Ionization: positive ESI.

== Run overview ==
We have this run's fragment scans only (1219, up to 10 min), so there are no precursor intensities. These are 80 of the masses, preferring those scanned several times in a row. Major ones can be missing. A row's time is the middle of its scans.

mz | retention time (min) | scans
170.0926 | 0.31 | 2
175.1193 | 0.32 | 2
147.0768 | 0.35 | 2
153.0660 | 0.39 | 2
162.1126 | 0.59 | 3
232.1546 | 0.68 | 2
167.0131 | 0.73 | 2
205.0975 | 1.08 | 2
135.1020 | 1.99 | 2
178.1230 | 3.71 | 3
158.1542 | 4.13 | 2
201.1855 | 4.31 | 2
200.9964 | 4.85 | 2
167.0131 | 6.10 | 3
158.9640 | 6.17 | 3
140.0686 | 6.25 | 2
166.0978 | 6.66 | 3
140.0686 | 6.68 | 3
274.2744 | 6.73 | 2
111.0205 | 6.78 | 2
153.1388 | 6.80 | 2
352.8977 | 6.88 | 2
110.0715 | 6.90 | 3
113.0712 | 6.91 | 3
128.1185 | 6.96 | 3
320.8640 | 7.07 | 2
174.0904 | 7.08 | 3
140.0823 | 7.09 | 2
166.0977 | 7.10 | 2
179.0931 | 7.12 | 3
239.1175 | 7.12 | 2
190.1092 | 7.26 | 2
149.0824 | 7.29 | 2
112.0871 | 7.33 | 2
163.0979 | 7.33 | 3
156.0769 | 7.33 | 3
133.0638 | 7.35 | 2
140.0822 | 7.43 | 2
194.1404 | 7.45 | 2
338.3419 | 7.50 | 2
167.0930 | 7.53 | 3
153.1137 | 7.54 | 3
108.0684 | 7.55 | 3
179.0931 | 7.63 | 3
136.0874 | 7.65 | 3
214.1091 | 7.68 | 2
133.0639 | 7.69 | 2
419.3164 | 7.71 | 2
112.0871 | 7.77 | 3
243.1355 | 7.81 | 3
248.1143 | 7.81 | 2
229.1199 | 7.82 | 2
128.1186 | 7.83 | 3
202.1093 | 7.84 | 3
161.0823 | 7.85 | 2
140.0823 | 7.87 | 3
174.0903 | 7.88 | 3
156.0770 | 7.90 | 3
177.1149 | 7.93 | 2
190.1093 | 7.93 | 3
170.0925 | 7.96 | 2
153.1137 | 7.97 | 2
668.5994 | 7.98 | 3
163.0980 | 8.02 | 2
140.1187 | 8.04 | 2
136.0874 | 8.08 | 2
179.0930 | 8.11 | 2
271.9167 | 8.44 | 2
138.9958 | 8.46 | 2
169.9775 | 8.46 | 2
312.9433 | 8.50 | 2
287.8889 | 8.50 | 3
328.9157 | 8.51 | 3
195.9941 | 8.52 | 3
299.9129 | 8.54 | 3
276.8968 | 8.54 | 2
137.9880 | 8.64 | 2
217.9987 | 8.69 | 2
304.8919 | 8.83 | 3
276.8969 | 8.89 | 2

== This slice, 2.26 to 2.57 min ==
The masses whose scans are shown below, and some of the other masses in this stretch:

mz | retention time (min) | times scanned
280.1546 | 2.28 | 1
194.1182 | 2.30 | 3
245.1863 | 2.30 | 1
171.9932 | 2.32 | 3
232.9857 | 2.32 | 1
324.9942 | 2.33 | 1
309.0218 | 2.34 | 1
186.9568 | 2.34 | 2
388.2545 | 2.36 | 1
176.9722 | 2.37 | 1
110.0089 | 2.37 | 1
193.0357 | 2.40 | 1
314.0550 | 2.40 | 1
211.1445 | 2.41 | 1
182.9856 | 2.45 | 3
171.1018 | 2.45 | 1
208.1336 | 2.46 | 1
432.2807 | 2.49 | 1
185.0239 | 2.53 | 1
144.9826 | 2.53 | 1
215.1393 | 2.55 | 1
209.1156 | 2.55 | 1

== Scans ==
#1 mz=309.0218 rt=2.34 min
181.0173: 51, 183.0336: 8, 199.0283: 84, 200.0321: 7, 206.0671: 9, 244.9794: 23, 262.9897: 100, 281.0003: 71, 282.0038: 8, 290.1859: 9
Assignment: Reads as calcium adduct ion (CaC11H13N2O4S+).

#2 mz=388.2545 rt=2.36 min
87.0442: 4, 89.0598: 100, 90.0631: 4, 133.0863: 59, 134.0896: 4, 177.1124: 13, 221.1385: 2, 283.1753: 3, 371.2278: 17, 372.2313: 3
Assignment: Likely Octaethylene glycol, OCCOCCOCCOCCOCCOCCOCCOCCO (C16H34O9, [M+NH4]+).
Peaks:
  371.2278 = C16H35O9+ loss of NH3
  177.1124 = C8H17O4+ from *CCOCCOCCOCCO
  133.0863 = C6H13O3+ from *CCOCCOCCO
  89.0598 = C4H9O2+ from *CCOCCO
Chance of each structure for C16H34O9 [M+NH4]+:
  Octaethylene glycol, OCCOCCOCCOCCOCCOCCOCCOCCO: 90%
  none of these: 10%

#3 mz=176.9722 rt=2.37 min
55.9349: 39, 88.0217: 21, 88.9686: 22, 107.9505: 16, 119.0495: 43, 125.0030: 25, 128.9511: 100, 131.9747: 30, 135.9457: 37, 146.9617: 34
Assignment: Reads as inorganic or metal-containing ion.

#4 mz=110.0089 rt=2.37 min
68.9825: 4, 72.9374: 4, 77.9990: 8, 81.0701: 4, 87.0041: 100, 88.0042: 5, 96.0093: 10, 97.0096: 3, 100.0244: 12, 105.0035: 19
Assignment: Reads as magnesium adduct ion (MgC3H4NO2+).

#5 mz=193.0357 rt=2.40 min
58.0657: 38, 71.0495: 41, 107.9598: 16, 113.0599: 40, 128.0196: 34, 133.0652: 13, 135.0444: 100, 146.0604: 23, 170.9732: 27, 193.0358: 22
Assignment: Fragments with one fitting formula: 113.0599 C6H9O2+, 71.0495 C4H7O+.

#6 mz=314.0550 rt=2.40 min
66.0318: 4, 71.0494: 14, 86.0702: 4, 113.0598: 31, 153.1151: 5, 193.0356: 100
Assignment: Fragments with one fitting formula: 113.0598 C6H9O2+, 71.0494 C4H7O+.

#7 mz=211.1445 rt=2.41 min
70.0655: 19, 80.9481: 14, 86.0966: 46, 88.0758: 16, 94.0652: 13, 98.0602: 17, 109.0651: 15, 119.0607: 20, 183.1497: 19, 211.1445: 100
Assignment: Likely Cyclo(proline-leucine), CC(C)CC1NC(=O)C2CCCN2C1=O or a close isomer (C11H18N2O2, [M+H]+).
Peaks:
  211.1445 = C11H19N2O2+ (precursor)
  183.1497 = C10H19N2O+ loss of CO
  109.0651 = C7H9O+
  98.0602 = C5H8NO+
  94.0652 = C6H8N+
  88.0758 = C4H10NO+
  86.0966 = C5H12N+
  70.0655 = C4H8N+
Chance of each structure for C11H18N2O2 [M+H]+:
  Cyclo(proline-leucine), CC(C)CC1NC(=O)C2CCCN2C1=O: 48%
  CC(C)CC1C(=O)NC2CCCN2C1=O: 3%
  none of these: 49%

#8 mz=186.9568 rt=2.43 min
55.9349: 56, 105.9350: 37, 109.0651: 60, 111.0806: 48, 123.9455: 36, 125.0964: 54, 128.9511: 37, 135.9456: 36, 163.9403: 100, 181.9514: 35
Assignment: Reads as inorganic or metal-containing ion. A better scan would help confirm this.

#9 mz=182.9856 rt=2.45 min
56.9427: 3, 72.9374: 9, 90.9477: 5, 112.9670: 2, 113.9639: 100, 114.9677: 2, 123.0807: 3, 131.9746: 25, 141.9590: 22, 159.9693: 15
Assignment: Reads as inorganic or metal-containing ion.

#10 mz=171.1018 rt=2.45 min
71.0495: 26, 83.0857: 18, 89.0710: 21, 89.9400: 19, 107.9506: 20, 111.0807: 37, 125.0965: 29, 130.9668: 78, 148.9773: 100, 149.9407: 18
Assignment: Likely formula C9H14O3 ([M+H]+, ion C9H15O3+). Some main peaks are unassigned, so the spectrum may be mixed.

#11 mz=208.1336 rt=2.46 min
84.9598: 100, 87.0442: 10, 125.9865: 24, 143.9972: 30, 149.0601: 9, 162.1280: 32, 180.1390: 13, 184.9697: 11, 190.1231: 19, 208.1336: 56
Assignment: Ion formula C12H18NO2+; adduct and structure open. A better scan would help confirm this. Some main peaks are unassigned, so the spectrum may be mixed.

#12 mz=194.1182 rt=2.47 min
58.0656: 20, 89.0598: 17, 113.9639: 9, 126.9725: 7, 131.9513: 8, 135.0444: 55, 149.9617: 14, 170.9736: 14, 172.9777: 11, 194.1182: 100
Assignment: Best ion formula, uncertain: C11H16NO2+.
Peaks:
  194.1182 = C11H16NO2+ (precursor)
  135.0444 = C8H7O2+ loss of C3H9N
  58.0656 = C3H8N+
Chance of each structure for C11H16NO2 [M]+:
  (3-carboxyphenyl)methyl-trimethylazanium, C[N+](C)(C)Cc1cccc(C(=O)O)c1: 47%
  (4-carboxyphenyl)methyl-trimethylazanium, C[N+](C)(C)Cc1ccc(C(=O)O)cc1: 5%
  none of these: 48%

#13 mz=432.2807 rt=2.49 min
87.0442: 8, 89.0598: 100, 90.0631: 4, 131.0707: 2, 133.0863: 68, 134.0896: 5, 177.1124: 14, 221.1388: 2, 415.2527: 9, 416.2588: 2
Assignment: Likely Nonaethylene glycol, OCCOCCOCCOCCOCCOCCOCCOCCOCCO (C18H38O10, [M+NH4]+).
Peaks:
  177.1124 = C8H17O4+ from *CCOCCOCCOCCO
  133.0863 = C6H13O3+ from *CCOCCOCCO
  89.0598 = C4H9O2+ from *CCOCCO
  87.0442 = C4H7O2+
Chance of each structure for C18H38O10 [M+NH4]+:
  Nonaethylene glycol, OCCOCCOCCOCCOCCOCCOCCOCCOCCO: 88%
  none of these: 12%

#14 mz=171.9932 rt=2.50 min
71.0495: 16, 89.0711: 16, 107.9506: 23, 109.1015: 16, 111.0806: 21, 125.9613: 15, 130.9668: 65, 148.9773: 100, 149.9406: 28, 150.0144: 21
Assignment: Reads as inorganic or metal-containing ion.

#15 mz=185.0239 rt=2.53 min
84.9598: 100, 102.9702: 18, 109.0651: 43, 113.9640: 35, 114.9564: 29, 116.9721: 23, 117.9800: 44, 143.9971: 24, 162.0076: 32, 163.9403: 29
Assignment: Reads as inorganic or metal-containing ion.

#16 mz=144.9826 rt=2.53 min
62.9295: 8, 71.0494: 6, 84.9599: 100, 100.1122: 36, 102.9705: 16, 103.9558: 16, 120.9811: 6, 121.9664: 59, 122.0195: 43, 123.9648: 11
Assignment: Reads as inorganic or metal-containing ion.

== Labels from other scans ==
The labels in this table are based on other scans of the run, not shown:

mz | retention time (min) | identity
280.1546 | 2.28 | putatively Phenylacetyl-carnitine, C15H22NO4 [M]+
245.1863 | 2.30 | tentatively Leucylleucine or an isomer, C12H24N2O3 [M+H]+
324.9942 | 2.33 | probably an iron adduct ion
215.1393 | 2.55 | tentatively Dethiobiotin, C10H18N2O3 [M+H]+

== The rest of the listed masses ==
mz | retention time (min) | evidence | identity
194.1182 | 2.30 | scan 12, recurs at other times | tentatively C11H16NO2+ (perhaps background, or a peak's tail)
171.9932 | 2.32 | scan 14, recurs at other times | probably an inorganic or metal-containing ion (perhaps background, or a peak's tail)
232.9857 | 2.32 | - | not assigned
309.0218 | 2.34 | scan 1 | probably a calcium adduct ion
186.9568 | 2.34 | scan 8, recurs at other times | probably an inorganic or metal-containing ion (perhaps background, or a peak's tail)
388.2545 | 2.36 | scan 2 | likely Octaethylene glycol, C16H34O9 [M+NH4]+, usually a lab contaminant
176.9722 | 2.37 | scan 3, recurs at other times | probably an inorganic or metal-containing ion (perhaps background, or a peak's tail)
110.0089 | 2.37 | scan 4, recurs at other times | probably a magnesium adduct ion (perhaps background, or a peak's tail)
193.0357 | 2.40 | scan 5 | not assigned
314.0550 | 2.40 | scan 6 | not assigned
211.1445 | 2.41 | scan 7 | likely Cyclo(proline-leucine) or an isomer, C11H18N2O2 [M+H]+
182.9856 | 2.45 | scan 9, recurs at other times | probably an inorganic or metal-containing ion (perhaps background, or a peak's tail)
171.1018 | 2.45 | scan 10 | probably C9H14O3 [M+H]+ (the spectrum may be mixed)
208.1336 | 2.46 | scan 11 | probably C12H18NO2+ (the spectrum may be mixed)
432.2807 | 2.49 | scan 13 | likely Nonaethylene glycol, C18H38O10 [M+NH4]+, usually a lab contaminant
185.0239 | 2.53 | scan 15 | probably an inorganic or metal-containing ion
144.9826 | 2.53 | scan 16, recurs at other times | probably an inorganic or metal-containing ion (perhaps background, or a peak's tail)
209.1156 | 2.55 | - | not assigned